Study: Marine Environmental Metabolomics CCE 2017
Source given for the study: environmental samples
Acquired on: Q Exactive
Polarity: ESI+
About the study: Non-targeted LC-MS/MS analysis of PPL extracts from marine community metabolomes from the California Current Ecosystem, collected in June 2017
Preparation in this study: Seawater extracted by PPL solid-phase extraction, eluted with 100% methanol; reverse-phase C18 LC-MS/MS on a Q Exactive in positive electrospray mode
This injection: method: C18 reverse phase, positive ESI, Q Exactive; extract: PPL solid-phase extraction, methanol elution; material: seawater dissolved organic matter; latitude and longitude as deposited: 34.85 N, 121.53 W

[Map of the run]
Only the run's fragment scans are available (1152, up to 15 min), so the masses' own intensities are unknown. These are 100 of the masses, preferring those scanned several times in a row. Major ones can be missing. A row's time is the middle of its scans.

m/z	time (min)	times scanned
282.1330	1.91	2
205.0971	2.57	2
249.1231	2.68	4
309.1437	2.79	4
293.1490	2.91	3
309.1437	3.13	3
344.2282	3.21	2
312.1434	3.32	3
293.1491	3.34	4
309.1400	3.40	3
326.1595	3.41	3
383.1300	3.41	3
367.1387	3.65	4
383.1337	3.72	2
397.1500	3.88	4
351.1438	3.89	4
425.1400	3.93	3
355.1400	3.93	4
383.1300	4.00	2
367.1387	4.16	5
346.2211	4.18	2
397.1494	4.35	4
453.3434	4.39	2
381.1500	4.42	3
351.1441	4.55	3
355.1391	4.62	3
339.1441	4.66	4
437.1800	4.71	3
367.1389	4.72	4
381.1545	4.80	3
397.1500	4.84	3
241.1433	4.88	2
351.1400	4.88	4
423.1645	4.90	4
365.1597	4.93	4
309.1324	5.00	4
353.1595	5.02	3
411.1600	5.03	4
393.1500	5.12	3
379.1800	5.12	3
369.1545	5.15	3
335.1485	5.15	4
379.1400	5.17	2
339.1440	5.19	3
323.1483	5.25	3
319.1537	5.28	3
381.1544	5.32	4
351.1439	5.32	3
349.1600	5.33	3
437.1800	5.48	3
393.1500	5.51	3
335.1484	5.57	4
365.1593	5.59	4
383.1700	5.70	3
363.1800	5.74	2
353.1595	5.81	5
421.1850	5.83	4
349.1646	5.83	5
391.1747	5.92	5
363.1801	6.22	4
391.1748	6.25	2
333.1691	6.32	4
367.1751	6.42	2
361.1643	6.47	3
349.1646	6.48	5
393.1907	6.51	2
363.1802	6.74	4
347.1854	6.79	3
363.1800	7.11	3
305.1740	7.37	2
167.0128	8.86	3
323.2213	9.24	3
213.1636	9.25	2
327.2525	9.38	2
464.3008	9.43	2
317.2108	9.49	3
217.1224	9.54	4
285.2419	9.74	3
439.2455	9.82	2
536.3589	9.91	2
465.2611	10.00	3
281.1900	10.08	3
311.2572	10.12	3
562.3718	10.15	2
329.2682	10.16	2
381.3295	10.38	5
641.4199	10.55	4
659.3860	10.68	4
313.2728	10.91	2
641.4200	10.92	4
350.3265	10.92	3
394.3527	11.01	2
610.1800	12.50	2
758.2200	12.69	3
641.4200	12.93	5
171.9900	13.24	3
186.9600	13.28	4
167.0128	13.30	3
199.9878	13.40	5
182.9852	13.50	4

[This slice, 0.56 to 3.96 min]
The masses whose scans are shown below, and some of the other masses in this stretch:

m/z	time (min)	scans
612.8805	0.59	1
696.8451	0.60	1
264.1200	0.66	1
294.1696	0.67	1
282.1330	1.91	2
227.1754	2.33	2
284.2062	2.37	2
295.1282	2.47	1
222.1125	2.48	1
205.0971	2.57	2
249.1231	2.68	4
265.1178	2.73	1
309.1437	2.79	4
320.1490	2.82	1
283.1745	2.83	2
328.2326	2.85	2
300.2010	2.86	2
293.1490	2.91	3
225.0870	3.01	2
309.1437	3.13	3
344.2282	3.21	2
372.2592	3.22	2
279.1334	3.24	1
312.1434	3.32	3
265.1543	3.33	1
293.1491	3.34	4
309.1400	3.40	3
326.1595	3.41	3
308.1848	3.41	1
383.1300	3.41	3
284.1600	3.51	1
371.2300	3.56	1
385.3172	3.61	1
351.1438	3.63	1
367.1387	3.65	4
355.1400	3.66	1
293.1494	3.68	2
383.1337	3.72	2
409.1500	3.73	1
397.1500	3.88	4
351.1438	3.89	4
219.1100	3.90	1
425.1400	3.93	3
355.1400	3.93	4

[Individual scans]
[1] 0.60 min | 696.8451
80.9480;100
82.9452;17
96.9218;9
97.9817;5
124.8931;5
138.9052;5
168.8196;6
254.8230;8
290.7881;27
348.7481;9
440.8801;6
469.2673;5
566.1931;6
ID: Reads as inorganic or metal-containing ion.

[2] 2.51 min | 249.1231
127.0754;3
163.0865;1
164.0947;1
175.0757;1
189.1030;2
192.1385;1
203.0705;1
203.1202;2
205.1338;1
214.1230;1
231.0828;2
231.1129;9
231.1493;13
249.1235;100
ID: Ion formula C13H17N2O3+; adduct and structure open.

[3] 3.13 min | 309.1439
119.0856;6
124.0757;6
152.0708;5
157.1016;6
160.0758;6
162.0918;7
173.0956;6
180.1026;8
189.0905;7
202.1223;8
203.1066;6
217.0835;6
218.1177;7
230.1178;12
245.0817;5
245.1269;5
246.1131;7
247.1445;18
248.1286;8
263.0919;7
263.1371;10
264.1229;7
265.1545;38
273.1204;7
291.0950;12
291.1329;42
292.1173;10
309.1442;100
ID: Ion formula C15H21N2O5+; adduct and structure open.
Assigned peaks:
- 309.1442: C15H21N2O5+ precursor
- 292.1173: C15H18NO5+
- 265.1545: C14H21N2O3+
- 264.1229: C14H18NO4+
- 263.0919: C14H15O5+
- 248.1286: C14H18NO3+
- 247.1445: C14H19N2O2+
- 246.1131: C14H16NO3+
- 245.0817: C14H13O4+
- 230.1178: C14H16NO2+
- 218.1177: C13H16NO2+
- 203.1066: C13H15O2+
- 202.1223: C13H16NO+
- 189.0905: C12H13O2+
- 180.1026: C10H14NO2+
- 173.0956: C12H13O+
- 162.0918: C10H12NO+
- 160.0758: C10H10NO+
- 157.1016: C12H13+
- 152.0708: C8H10NO2+
- 124.0757: C7H10NO+
- 119.0856: C9H11+

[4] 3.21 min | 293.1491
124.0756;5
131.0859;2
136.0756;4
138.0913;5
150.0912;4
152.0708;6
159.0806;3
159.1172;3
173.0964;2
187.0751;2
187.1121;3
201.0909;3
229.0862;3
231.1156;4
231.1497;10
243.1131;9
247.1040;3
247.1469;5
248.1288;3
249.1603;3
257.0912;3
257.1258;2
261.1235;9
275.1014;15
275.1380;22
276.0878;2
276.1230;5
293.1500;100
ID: Ion formula C15H21N2O4+; adduct and structure open.
Assigned peaks:
- 293.1500: C15H21N2O4+ precursor
- 276.1230: C15H18NO4+
- 261.1235: C14H17N2O3+
- 249.1603: C14H21N2O2+
- 248.1288: C14H18NO3+
- 243.1131: C14H15N2O2+
- 231.1497: C14H19N2O+
- 229.0862: C14H13O3+
- 201.0909: C13H13O2+
- 187.1121: C13H15O+
- 187.0751: C12H11O2+
- 173.0964: C12H13O+
- 159.1172: C12H15+
- 159.0806: C11H11O+
- 152.0708: C8H10NO2+
- 150.0912: C9H12NO+
- 138.0913: C8H12NO+
- 136.0756: C8H10NO+
- 131.0859: C10H11+
- 124.0756: C7H10NO+

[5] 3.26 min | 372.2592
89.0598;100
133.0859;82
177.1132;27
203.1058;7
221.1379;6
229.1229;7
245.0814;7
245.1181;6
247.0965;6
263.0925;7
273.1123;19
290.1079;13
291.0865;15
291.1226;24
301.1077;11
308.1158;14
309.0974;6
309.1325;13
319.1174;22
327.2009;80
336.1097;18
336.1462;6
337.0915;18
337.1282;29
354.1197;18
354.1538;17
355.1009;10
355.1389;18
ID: Losses from the precursor: C2H7N to 327.2009. By mass alone: 133.0859 C6H13O3+, 89.0598 C4H9O2+. Formula: undetermined. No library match.

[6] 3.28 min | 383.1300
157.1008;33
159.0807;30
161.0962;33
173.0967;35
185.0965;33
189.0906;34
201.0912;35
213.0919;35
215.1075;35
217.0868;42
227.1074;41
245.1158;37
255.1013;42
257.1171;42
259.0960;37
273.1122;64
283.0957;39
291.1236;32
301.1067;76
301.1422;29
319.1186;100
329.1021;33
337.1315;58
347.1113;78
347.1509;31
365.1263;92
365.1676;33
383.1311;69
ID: Reads as calcium adduct ion (CaC18H28O4Cl+).

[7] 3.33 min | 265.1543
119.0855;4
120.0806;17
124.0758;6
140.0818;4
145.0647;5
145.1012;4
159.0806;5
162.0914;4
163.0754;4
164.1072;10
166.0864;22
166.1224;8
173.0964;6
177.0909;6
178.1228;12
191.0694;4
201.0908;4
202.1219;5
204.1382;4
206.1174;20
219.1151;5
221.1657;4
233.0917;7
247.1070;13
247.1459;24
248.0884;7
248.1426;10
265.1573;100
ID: Losses from the precursor: CO2 to 221.1657. By mass alone: 166.1224 C10H16NO+, 164.1072 C10H14NO+, 124.0758 C7H10NO+, 120.0806 C8H10N+, 119.0855 C9H11+. Formula: undetermined. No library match.

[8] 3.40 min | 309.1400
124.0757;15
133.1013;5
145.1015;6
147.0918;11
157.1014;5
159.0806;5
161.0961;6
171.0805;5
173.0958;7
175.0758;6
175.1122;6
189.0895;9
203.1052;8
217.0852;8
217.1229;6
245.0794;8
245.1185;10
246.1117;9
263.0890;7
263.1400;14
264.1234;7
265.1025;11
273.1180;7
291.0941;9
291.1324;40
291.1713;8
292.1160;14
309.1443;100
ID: Reads as calcium adduct ion (CaC10H27N3O3S+).

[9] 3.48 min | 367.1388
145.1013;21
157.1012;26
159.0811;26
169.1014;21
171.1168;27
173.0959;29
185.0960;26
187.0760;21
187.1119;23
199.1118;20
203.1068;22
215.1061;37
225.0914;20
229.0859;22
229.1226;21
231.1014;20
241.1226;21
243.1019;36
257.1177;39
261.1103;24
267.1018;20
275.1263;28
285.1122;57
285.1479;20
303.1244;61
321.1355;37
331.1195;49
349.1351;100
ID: Likely formula C18H22O8 ([M+H]+, ion C18H23O8+).
Assigned peaks:
- 285.1122: C17H17O4+
- 267.1018: C17H15O3+
- 257.1177: C16H17O3+
- 243.1019: C15H15O3+
- 241.1226: C16H17O2+
- 231.1014: C14H15O3+
- 229.1226: C15H17O2+
- 229.0859: C14H13O3+
- 225.0914: C15H13O2+
- 215.1061: C14H15O2+
- 203.1068: C13H15O2+
- 199.1118: C14H15O+
- 187.1119: C13H15O+
- 187.0760: C12H11O2+
- 185.0960: C13H13O+
- 173.0959: C12H13O+
- 171.1168: C13H15+
- 169.1014: C13H13+
- 159.0811: C11H11O+
- 157.1012: C12H13+

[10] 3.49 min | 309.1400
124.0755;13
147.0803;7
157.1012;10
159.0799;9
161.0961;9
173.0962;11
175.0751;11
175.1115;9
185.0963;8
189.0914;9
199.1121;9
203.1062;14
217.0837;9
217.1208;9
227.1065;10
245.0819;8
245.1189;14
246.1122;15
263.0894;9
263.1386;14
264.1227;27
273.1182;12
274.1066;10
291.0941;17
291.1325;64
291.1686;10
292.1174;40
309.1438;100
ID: Reads as calcium adduct ion (CaC10H27N3O3S+).

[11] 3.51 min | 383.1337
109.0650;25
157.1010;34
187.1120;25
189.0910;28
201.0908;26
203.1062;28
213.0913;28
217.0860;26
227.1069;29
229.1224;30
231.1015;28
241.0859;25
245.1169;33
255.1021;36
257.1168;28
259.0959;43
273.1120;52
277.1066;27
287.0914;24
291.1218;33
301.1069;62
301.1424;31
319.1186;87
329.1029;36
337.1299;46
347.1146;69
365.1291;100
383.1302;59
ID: Losses from the precursor: 3 H2O to 329.1029, CH2O2 + H2O to 319.1186. By mass alone: 157.1010 C12H13+, 109.0650 C7H9O+. Formula: undetermined. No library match.

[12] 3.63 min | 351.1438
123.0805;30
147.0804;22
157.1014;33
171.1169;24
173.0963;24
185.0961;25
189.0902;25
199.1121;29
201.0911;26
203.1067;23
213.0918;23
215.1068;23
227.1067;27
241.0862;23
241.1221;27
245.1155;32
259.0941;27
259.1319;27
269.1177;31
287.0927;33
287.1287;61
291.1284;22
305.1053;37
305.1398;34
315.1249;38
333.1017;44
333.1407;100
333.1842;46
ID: Losses from the precursor: CH2O2 + H2O to 287.1287, C6H10O5 to 189.0902. By mass alone: 171.1169 C13H15+, 157.1014 C12H13+, 123.0805 C8H11O+. Formula: undetermined. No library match.

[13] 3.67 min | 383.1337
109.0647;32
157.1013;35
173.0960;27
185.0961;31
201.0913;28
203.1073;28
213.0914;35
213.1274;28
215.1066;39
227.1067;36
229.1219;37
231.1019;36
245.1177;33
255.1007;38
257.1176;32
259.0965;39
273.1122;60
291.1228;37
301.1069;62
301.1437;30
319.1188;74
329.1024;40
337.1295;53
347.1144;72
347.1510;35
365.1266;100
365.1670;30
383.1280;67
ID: Losses from the precursor: CH2O2 to 337.1295, 3 H2O to 329.1024, CH2O2 + H2O to 319.1188. By mass alone: 157.1013 C12H13+, 109.0647 C7H9O+. Formula: undetermined. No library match.

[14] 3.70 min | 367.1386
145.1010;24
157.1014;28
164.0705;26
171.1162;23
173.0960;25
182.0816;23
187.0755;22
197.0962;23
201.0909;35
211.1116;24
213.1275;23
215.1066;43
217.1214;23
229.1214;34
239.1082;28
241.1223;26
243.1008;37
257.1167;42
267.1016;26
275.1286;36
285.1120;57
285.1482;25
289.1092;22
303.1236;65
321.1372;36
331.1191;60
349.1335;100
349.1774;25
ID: Losses from the precursor: CH2O2 + H2O to 303.1236, C6H12O6 to 187.0755. By mass alone: 157.1014 C12H13+. Formula: undetermined. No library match.

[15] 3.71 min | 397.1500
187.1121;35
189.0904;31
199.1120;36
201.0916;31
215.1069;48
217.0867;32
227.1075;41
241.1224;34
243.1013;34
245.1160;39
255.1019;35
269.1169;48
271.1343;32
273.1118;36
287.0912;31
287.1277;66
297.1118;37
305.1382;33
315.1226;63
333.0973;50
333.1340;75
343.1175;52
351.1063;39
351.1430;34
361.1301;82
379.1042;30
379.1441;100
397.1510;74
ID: Likely formula C19H24O9 ([M+H]+, ion C19H25O9+).
Assigned peaks:
- 397.1510: C19H25O9+ precursor
- 351.1430: C18H23O7+
- 351.1063: C17H19O8+
- 343.1175: C19H19O6+
- 333.1340: C18H21O6+
- 333.0973: C17H17O7+
- 315.1226: C18H19O5+
- 305.1382: C17H21O5+
- 297.1118: C18H17O4+
- 287.1277: C17H19O4+
- 287.0912: C16H15O5+
- 273.1118: C16H17O4+
- 269.1169: C17H17O3+
- 255.1019: C16H15O3+
- 243.1013: C15H15O3+
- 241.1224: C16H17O2+
- 227.1075: C15H15O2+
- 217.0867: C13H13O3+
- 215.1069: C14H15O2+
- 201.0916: C13H13O2+
- 199.1120: C14H15O+
- 189.0904: C12H13O2+
- 187.1121: C13H15O+

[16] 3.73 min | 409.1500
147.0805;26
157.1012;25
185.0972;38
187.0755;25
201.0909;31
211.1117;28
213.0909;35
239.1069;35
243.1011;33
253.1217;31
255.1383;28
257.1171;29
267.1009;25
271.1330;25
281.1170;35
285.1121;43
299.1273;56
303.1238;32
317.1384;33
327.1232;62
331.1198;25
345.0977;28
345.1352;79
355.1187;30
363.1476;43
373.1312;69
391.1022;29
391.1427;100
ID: Losses from the precursor: 3 H2O to 355.1187, CH2O2 + H2O to 345.1352. By mass alone: 157.1012 C12H13+. Formula: undetermined. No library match.

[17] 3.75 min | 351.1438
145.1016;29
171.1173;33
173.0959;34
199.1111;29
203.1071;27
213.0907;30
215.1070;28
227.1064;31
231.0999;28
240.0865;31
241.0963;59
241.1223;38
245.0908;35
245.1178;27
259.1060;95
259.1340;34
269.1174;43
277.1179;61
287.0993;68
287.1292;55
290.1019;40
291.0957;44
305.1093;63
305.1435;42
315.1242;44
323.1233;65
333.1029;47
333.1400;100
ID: Ion formula C18H23O7+; adduct and structure open. This scan alone may not settle the call.

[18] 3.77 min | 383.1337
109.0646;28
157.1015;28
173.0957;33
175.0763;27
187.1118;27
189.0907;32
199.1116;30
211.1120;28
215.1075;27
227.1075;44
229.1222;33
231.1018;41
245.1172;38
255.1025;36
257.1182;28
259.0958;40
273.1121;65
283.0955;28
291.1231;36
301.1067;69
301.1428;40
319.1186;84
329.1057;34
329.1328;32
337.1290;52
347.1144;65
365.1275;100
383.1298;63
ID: Losses from the precursor: CH2O2 to 337.1290, CH2O2 + H2O to 319.1186. By mass alone: 157.1015 C12H13+, 109.0646 C7H9O+. Formula: undetermined. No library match.

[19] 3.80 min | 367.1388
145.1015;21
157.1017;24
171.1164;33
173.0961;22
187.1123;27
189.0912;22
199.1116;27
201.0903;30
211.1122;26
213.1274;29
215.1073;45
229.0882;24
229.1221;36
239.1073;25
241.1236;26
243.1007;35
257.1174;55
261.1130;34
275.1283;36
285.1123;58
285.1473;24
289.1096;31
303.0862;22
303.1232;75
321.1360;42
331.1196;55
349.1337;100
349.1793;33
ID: Losses from the precursor: CH2O2 + H2O to 303.1232. By mass alone: 171.1164 C13H15+, 157.1017 C12H13+. Formula: undetermined. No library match.

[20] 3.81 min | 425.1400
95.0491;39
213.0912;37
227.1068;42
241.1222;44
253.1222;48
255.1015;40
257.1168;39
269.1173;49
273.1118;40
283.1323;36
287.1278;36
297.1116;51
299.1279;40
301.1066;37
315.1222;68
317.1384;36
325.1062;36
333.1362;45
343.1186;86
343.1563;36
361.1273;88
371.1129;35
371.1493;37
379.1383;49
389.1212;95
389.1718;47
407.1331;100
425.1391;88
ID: Reads as calcium adduct ion (CaC15H31NO8S+). This scan alone may not settle the call.

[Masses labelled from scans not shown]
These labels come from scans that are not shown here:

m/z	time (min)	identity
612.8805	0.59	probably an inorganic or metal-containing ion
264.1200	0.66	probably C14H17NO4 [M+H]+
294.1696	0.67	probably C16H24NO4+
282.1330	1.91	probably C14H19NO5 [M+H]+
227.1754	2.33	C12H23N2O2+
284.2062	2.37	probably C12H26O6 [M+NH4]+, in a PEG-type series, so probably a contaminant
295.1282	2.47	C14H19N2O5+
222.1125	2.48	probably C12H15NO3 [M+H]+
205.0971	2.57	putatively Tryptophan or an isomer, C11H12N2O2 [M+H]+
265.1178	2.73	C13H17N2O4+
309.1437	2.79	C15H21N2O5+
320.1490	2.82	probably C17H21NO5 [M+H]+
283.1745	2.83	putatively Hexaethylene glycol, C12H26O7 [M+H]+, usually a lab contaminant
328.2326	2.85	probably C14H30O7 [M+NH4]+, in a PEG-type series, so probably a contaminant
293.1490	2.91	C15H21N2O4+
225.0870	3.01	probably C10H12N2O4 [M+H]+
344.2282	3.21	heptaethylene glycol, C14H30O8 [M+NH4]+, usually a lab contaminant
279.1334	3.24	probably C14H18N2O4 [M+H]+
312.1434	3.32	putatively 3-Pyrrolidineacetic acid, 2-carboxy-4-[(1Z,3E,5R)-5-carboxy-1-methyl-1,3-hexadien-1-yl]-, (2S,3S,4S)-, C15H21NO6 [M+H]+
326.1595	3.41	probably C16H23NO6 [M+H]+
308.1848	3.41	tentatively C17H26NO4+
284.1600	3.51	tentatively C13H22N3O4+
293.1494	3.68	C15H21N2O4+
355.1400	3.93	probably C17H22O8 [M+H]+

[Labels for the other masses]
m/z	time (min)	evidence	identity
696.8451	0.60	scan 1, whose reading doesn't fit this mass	unlabelled
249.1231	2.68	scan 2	probably C13H17N2O3+
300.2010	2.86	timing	probably [M+NH4]+ of the molecule that gives 283.1745 (putatively Hexaethylene glycol), usually a lab contaminant
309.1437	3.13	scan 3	C15H21N2O5+
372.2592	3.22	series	likely an ethoxylated polymer, one of a series 44.026 Da apart in neutral mass
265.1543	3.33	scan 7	unlabelled
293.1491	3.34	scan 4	C15H21N2O4+
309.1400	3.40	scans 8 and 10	probably a calcium adduct ion
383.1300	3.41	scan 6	probably a calcium adduct ion
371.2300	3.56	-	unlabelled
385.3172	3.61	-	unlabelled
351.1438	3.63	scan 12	unlabelled
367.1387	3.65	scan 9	probably C18H22O8 [M+H]+
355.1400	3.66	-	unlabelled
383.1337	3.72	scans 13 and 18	unlabelled
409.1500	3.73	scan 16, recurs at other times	unlabelled (perhaps background, or a peak's tail)
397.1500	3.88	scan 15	probably C19H24O9 [M+H]+
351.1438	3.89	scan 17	probably C18H23O7+
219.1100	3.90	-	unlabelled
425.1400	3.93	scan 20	probably a calcium adduct ion

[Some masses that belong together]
- At 2.83 min, 2 masses probably come from one molecule, putatively Hexaethylene glycol (C12H26O7), usually a lab contaminant: 283.1745 [M+H]+ and 300.2010 [M+NH4]+.